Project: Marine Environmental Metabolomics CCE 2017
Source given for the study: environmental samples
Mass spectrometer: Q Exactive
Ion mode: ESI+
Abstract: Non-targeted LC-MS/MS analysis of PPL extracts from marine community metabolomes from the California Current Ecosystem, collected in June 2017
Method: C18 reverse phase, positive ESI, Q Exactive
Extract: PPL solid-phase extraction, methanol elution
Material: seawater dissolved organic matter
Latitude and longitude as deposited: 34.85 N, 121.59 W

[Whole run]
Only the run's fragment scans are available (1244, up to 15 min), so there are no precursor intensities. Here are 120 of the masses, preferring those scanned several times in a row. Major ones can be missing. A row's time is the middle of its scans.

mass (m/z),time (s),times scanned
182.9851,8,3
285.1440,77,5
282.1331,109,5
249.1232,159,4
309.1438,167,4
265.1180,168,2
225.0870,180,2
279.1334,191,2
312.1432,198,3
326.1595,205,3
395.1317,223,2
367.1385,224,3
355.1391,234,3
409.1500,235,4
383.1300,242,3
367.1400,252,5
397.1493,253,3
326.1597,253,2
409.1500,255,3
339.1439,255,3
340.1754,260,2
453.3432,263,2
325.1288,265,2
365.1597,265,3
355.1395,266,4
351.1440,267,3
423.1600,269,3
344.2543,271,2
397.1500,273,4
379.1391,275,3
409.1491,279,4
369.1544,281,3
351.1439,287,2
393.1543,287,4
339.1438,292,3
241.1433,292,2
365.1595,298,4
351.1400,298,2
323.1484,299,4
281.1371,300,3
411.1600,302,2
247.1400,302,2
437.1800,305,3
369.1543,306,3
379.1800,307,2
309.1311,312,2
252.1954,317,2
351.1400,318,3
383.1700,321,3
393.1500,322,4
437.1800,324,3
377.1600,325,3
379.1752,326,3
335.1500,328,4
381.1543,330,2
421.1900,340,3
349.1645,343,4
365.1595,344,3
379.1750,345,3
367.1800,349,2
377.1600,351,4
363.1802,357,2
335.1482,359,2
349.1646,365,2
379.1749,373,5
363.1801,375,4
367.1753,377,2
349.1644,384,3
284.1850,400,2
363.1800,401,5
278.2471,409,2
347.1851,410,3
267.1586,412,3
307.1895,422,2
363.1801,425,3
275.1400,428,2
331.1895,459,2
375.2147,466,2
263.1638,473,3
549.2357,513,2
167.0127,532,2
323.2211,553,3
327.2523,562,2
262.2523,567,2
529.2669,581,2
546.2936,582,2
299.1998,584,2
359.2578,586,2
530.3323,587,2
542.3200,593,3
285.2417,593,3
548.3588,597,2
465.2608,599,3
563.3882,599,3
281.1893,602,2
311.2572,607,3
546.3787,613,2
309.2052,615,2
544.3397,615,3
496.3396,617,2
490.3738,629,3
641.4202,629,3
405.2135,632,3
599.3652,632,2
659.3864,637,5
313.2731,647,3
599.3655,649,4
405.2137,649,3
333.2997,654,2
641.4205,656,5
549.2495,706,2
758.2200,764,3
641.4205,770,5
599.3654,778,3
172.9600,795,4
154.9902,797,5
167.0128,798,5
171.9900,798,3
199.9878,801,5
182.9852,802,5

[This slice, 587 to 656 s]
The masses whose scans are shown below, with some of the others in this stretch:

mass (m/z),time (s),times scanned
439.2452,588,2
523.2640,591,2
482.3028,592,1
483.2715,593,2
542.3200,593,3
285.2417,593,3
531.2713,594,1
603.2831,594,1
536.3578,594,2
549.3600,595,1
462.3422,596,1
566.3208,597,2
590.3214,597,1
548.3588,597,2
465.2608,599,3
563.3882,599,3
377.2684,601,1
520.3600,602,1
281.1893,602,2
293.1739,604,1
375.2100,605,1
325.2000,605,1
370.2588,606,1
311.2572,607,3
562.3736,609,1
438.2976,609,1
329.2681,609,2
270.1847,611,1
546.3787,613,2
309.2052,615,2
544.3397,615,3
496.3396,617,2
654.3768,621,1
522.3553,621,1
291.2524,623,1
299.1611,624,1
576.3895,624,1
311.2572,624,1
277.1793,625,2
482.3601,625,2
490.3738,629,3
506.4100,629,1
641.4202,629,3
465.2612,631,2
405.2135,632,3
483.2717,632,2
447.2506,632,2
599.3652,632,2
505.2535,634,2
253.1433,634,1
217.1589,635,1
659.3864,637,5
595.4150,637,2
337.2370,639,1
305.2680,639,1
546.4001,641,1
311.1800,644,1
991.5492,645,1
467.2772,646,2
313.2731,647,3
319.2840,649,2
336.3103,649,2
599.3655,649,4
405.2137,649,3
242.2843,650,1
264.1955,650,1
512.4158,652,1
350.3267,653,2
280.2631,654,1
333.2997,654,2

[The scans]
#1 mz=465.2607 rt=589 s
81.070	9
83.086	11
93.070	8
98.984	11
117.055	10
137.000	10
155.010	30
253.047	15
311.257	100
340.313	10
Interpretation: Ion formula probably C22H42O8P+. Confidence 0.81.
Assigned peaks: 81.070 = C6H9+; 83.086 = C6H11+; 93.070 = C7H9+; 98.984 = H4O4P+; 117.055 = C5H9O3+; 137.000 = C3H6O4P+; 155.010 = C3H8O5P+; 253.047 = C8H14O7P+; 311.257 = C19H35O3+

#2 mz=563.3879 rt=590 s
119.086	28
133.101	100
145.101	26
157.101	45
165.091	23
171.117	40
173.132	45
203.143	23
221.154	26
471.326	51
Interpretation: C40H51O2+; most likely C40H50O2 as [M+H]+. No structure assigned. Confidence 0.80. Likely class: Prenol lipids.
Assigned peaks: 119.086 = C9H11+; 157.101 = C12H13+; 165.091 = C10H13O2+; 171.117 = C13H15+; 173.132 = C13H17+; 203.143 = C14H19O+; 221.154 = C14H21O2+; 471.326 = C33H43O2+ (C7H8 lost)

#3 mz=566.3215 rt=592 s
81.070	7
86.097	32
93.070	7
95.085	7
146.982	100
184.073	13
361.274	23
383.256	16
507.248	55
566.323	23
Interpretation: C28H50NNaO7P+; most likely C28H50NO7P as [M+Na]+. No structure assigned. Confidence 0.96.
Assigned peaks: 81.070 = C6H9+; 86.097 = C5H12N+; 93.070 = C7H9+; 95.085 = C7H11+; 146.982 = C2H5NaO4P+; 361.274 = C23H37O3+; 507.248 = C25H41NaO7P+ (C3H9N lost); 566.323 = C28H50NNaO7P+ (precursor)

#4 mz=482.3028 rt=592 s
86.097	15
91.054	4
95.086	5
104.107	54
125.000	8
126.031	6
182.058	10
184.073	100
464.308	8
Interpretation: By mass alone: 104.107 C5H14NO+, 86.097 C5H12N+. Formula candidates: C26H45NO5P+, score 0.26. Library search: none.

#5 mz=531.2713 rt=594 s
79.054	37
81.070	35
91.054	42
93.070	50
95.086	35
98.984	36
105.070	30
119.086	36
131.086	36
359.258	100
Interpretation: Tentatively the lipid LPG 20:5 (C26H43O9P, [M+H]+). Confidence 0.59.
Assigned peaks: 79.054 = C6H7+; 81.070 = C6H9+; 91.054 = C7H7+; 93.070 = C7H9+; 95.086 = C7H11+; 98.984 = H4O4P+; 105.070 = C8H9+; 119.086 = C9H11+; 131.086 = C10H11+; 359.258 = C23H35O3+

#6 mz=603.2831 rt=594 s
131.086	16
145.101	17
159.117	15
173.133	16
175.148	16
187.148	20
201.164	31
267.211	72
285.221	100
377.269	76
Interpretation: Tentatively the lipid SQMG 20:5 (C29H46O11S, [M+H]+). Confidence 0.71.
Assigned peaks: 131.086 = C10H11+; 159.117 = C12H15+; 173.133 = C13H17+; 175.148 = C13H19+; 187.148 = C14H19+; 201.164 = C15H21+; 267.211 = C20H27+; 285.221 = C20H29O+; 377.269 = C23H37O4+

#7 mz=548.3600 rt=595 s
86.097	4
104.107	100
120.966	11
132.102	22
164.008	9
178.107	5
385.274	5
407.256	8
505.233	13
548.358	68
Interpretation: By mass alone: 132.102 C6H14NO2+, 104.107 C5H14NO+. No confident formula. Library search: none.

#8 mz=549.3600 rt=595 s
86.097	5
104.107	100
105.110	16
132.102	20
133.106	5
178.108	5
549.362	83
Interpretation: By mass alone: 132.102 C6H14NO2+, 104.107 C5H14NO+. No confident formula. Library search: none.

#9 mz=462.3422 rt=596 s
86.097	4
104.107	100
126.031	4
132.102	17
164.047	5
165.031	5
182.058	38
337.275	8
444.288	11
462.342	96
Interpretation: [M+H]+ of C24H47NO7; a weak lead is LDGCC 14:0, CCCCCCCCCCCCCC(=O)OCC(O)COC(OCC[N+](C)(C)C)C(=O)[O-] or something close to it. Confidence 0.61.
Candidates for C24H47NO7 [M+H]+, with the chance of each: LDGCC 14:0, CCCCCCCCCCCCCC(=O)OCC(O)COC(OCC[N+](C)(C)C)C(=O)[O-], p=0.36; other, p=0.64
Assigned peaks: 86.097 = C5H12N+; 104.107 = C5H14NO+; 132.102 = C6H14NO2+; 182.058 = C9H10O4+•; 337.275 = C21H37O3+; 462.342 = C24H48NO7+ (precursor)

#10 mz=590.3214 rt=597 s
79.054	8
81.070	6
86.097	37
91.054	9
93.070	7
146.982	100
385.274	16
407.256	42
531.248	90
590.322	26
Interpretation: Tentatively the lipid LPC 22:6 (C30H50NO7P, [M+Na]+). Confidence 0.60.
Assigned peaks: 79.054 = C6H7+; 81.070 = C6H9+; 86.097 = C5H12N+; 91.054 = C7H7+; 93.070 = C7H9+; 146.982 = C2H5NaO4P+; 385.274 = C25H37O3+; 531.248 = C27H41NaO7P+ (C3H9N lost); 590.322 = C30H50NNaO7P+ (precursor)

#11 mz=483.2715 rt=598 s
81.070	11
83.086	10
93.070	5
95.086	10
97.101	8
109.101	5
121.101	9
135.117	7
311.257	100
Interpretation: C22H44O9P+; most likely C22H43O9P as [M+H]+. No structure assigned. Confidence 0.96.
Assigned peaks: 81.070 = C6H9+; 83.086 = C6H11+; 93.070 = C7H9+; 95.086 = C7H11+; 97.101 = C7H13+; 109.101 = C8H13+; 121.101 = C9H13+; 135.117 = C10H15+; 311.257 = C19H35O3+

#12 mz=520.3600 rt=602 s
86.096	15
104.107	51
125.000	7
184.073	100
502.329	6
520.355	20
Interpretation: By mass alone: 104.107 C5H14NO+, 86.096 C5H12N+. Formula candidates: C28H51NNaO6+, score 0.14. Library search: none.

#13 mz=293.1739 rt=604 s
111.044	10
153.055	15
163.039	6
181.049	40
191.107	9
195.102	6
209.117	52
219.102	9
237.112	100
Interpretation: C17H25O4+; most likely C17H24O4 as [M+H]+. No structure assigned. Confidence 0.84.
Assigned peaks: 111.044 = C6H7O2+; 153.055 = C8H9O3+; 163.039 = C9H7O3+; 181.049 = C9H9O4+; 191.107 = C12H15O2+; 195.102 = C11H15O3+ (C6H10O lost); 209.117 = C12H17O3+ (C5H8O lost); 219.102 = C13H15O3+ (C4H10O lost); 237.112 = C13H17O4+ (C4H8 lost)

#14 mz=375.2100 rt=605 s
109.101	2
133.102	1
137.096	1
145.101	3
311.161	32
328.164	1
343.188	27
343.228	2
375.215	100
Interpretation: By mass alone: 109.101 C8H13+. No confident formula. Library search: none.

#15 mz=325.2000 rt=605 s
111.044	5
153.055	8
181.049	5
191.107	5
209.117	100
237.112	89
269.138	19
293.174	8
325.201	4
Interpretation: C18H29O5+; most likely C18H28O5 as [M+H]+. No structure assigned. Confidence 0.84.
Assigned peaks: 111.044 = C6H7O2+; 153.055 = C8H9O3+; 181.049 = C9H9O4+; 191.107 = C12H15O2+; 209.117 = C12H17O3+; 237.112 = C13H17O4+ (C5H12O lost); 269.138 = C14H21O5+ (C4H8 lost); 293.174 = C17H25O4+ (CH4O lost); 325.201 = C18H29O5+ (precursor)

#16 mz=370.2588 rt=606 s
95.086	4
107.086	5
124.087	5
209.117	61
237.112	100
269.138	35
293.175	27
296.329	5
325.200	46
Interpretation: Ion formula probably C20H36NO5+. Confidence 0.58.
Assigned peaks: 95.086 = C7H11+; 107.086 = C8H11+; 209.117 = C12H17O3+; 269.138 = C14H21O5+; 293.175 = C17H25O4+; 325.200 = C18H29O5+ (C2H7N lost)

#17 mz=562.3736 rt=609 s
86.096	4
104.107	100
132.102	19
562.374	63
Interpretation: [M+H]+ of C32H51NO7; a weak lead is LDGCC 22:6, CCC=CCC=CCC=CCC=CCC=CCC=CCCC(=O)OCC(O)COC(OCC[N+](C)(C)C)C(=O)[O-] or something close to it. Confidence 0.67. Likely class: Glycerolipids.
Assigned peaks: 86.096 = C5H12N+; 104.107 = C5H14NO+; 132.102 = C6H14NO2+; 562.374 = C32H52NO7+ (precursor)

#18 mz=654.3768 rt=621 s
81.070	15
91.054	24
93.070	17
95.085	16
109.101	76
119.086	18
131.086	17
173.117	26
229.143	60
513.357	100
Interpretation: Precursor loses C2H8NO4P to 513.357. Formula candidates: C34H57NO9P+, score 0.65; C41H52NO6+, score 0.31. If right, neutral C34H56NO9P, [M+H]+. Assuming C34H57NO9P+: fragment formulas: 229.143 C12H21O4+, 173.117 C9H17O3+, 131.086 C10H11+, 119.086 C9H11+, 109.101 C8H13+, 95.085 C7H11+, 93.070 C7H9+, 91.054 C7H7+, 81.070 C6H9+. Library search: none.

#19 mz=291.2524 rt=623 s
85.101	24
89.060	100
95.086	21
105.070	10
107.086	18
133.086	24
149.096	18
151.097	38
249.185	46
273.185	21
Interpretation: C16H35O4+; most likely C16H34O4 as [M+H]+. No structure assigned. Confidence 0.98. Likely class: Organooxygen compounds.
Candidates for C16H34O4 [M+H]+, with the chance of each: 2-[2-(2-decoxyethoxy)ethoxy]ethanol, CCCCCCCCCCOCCOCCOCCO, p=0.27; 2-[2-[2-(8-methylnonoxy)ethoxy]ethoxy]ethanol, CC(C)CCCCCCCOCCOCCOCCO, p=0.04; other, p=0.69
Assigned peaks: 85.101 = C6H13+; 95.086 = C7H11+; 105.070 = C8H9+; 107.086 = C8H11+; 151.097 = C6H15O4+

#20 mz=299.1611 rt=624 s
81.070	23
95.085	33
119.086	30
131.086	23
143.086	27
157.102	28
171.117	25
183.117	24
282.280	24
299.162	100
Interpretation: Composition C17H24NaO3+; not identified further. Another ion of the same compound would help confirm this. Confidence 0.98.
Assigned peaks: 81.070 = C6H9+; 95.085 = C7H11+; 119.086 = C9H11+; 131.086 = C10H11+; 143.086 = C11H11+; 157.102 = C12H13+; 171.117 = C13H15+; 183.117 = C14H15+; 299.162 = C17H24NaO3+ (precursor)

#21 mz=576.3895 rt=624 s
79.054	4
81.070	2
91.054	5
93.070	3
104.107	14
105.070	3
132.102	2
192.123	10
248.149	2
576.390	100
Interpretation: Composition C33H54NO7+; not identified further. Confidence 0.99.
Assigned peaks: 79.054 = C6H7+; 81.070 = C6H9+; 91.054 = C7H7+; 93.070 = C7H9+; 104.107 = C5H14NO+; 105.070 = C8H9+; 132.102 = C6H14NO2+; 192.123 = C8H18NO4+; 248.149 = C11H22NO5+; 576.390 = C33H54NO7+ (precursor)

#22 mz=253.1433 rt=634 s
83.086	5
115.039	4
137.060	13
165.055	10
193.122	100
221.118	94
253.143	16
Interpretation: C14H21O4+; most likely C14H20O4 as [M+H]+. No structure assigned. Confidence 0.98.
Candidates for C14H20O4 [M+H]+, with the chance of each: COC(=O)CCC(=O)C1=C(C)C(=O)CCC1(C)C (in silico), p=0.09; COC(=O)C1(C)CC2C(=O)CC1(C)C(=O)C2(C)C, p=0.07; other, p=0.84
Assigned peaks: 83.086 = C6H11+; 115.039 = C5H7O3+; 137.060 = C8H9O2+; 165.055 = C9H9O3+ (C5H12O lost); 193.122 = C12H17O2+ (C2H4O2 lost); 221.118 = C13H17O3+ (CH4O lost); 253.143 = C14H21O4+ (precursor)

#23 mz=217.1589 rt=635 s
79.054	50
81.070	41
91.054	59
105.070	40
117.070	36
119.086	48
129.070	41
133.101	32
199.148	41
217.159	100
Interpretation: Composition C15H21O+; not identified further. Confidence 1.00.
Assigned peaks: 79.054 = C6H7+; 81.070 = C6H9+; 91.054 = C7H7+; 105.070 = C8H9+; 117.070 = C9H9+; 119.086 = C9H11+ (C6H10O lost); 129.070 = C10H9+ (C5H12O lost); 199.148 = C15H19+ (H2O lost); 217.159 = C15H21O+ (precursor)

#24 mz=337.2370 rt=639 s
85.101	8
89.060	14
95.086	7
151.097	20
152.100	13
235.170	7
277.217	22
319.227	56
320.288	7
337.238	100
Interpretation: Composition C20H33O4+; not identified further. Confidence 1.00.
Assigned peaks: 85.101 = C6H13+; 95.086 = C7H11+; 151.097 = C6H15O4+; 235.170 = C15H23O2+; 277.217 = C18H29O2+ (C2H4O2 lost); 319.227 = C20H31O3+ (H2O lost); 337.238 = C20H33O4+ (precursor)

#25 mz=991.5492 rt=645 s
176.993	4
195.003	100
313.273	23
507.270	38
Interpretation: Composition C44H90NaO18P2+; not identified further. Confidence 0.91. Likely class: Glycerophospholipids.
Assigned peaks: 176.993 = C3H7NaO5P+; 195.003 = C3H9NaO6P+; 313.273 = C19H37O3+

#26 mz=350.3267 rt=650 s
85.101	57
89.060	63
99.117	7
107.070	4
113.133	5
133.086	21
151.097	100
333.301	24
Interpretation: [M+NH4]+ of C19H40O4; a weak lead is 2-[2-(2-tridecoxyethoxy)ethoxy]ethanol, CCCCCCCCCCCCCOCCOCCOCCO or something close to it. Confidence 0.57. Likely class: Organooxygen compounds.
Assigned peaks: 85.101 = C6H13+; 99.117 = C7H15+; 107.070 = C4H11O3+; 113.133 = C8H17+; 151.097 = C6H15O4+; 333.301 = C19H41O4+ (NH3 lost)

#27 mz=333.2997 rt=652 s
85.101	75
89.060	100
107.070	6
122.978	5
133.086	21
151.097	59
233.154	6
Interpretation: Elutes with scan 26, and the two masses fit one molecule, C19H40O4, as [M+NH4]+ there and [M+H]+ here. So this ion is probably C19H41O4+.
Assigned peaks: 85.101 = C6H13+; 107.070 = C4H11O3+; 151.097 = C6H15O4+

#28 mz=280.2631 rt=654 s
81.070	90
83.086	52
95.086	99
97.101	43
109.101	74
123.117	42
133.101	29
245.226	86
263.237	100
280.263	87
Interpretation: Composition C18H34NO+; not identified further. Confidence 0.99. Likely class: Fatty Acyls.
Assigned peaks: 81.070 = C6H9+; 83.086 = C6H11+; 95.086 = C7H11+; 97.101 = C7H13+; 109.101 = C8H13+; 123.117 = C9H15+; 245.226 = C18H29+ (H2O + NH3 lost); 263.237 = C18H31O+ (NH3 lost); 280.263 = C18H34NO+ (precursor)

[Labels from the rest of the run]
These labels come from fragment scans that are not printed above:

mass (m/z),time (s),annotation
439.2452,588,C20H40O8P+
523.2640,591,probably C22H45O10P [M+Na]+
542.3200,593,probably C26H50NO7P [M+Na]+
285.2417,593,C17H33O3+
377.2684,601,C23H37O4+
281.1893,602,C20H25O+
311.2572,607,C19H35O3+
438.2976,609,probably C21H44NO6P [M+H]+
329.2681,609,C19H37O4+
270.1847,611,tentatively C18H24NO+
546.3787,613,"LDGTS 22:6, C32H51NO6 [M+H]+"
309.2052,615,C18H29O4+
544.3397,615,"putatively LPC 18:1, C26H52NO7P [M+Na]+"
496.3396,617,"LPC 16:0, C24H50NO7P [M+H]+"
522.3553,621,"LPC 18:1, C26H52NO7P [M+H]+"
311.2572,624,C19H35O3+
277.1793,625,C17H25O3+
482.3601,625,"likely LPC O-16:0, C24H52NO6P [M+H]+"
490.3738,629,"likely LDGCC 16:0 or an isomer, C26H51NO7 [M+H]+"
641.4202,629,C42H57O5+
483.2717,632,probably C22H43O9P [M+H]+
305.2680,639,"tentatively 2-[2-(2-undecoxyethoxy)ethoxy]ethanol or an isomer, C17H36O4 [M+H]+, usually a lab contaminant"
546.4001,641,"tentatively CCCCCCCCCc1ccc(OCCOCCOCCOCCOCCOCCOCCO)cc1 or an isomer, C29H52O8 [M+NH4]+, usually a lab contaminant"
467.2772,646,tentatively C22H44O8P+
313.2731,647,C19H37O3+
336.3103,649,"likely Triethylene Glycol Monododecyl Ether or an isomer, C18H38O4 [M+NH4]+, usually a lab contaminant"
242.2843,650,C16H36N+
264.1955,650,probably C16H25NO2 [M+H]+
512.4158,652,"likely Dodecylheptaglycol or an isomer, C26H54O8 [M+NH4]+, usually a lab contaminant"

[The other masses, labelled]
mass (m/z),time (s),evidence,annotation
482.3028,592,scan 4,not assigned
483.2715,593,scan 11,probably C22H43O9P [M+H]+
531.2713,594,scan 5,"tentatively LPG 20:5, C26H43O9P [M+H]+"
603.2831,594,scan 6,"tentatively SQMG 20:5, C29H46O11S [M+H]+"
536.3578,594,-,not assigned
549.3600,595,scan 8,not assigned
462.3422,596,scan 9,"tentatively LDGCC 14:0 or an isomer, C24H47NO7 [M+H]+"
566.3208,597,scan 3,probably C28H50NO7P [M+Na]+
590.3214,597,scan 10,"tentatively LPC 22:6, C30H50NO7P [M+Na]+"
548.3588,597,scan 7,not assigned
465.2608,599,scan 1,tentatively C22H42O8P+
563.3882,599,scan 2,probably C40H50O2 [M+H]+
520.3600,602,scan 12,not assigned
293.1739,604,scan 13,probably C17H24O4 [M+H]+
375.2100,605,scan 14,not assigned
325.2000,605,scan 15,probably C18H28O5 [M+H]+
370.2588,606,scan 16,tentatively C20H36NO5+
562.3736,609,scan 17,"tentatively LDGCC 22:6 or an isomer, C32H51NO7 [M+H]+"
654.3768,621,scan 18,not assigned
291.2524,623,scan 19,probably C16H34O4 [M+H]+
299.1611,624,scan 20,probably C17H24NaO3+
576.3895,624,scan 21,C33H54NO7+
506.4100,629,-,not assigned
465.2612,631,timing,probably [M+H-H2O]+ of the molecule that gives 483.2717 (C22H43O9P)
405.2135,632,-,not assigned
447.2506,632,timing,probably [M+H-2H2O]+ of the molecule that gives 483.2717 (C22H43O9P)
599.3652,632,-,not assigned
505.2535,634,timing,probably [M+Na]+ of the molecule that gives 483.2717 (C22H43O9P)
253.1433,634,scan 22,probably C14H20O4 [M+H]+
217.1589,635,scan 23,C15H21O+
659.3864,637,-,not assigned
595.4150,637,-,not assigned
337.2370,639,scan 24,C20H33O4+
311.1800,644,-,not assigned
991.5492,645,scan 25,C44H90NaO18P2+
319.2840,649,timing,"probably [M+H]+ of the molecule that gives 336.3103 (likely Triethylene Glycol Monododecyl Ether or an isomer), usually a lab contaminant"
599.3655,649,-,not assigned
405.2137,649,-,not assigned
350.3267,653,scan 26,"tentatively 2-[2-(2-tridecoxyethoxy)ethoxy]ethanol or an isomer, C19H40O4 [M+NH4]+, usually a lab contaminant"
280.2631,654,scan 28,C18H34NO+
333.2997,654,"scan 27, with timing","probably [M+H]+ of the molecule that gives 350.3267 (tentatively 2-[2-(2-tridecoxyethoxy)ethoxy]ethanol or an isomer), usually a lab contaminant"

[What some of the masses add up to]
- At 632 s, 4 masses probably come from one molecule, C22H43O9P: 483.2717 [M+H]+, 505.2535 [M+Na]+, 465.2612 [M+H-H2O]+ and 447.2506 [M+H-2H2O]+.
- At 649 s, 2 masses probably come from one molecule, likely Triethylene Glycol Monododecyl Ether or an isomer (C18H38O4), usually a lab contaminant: 336.3103 [M+NH4]+ and 319.2840 [M+H]+.
- At 653 s, 2 masses probably come from one molecule, tentatively 2-[2-(2-tridecoxyethoxy)ethoxy]ethanol or an isomer (C19H40O4), usually a lab contaminant: 350.3267 [M+NH4]+ and 333.2997 [M+H]+.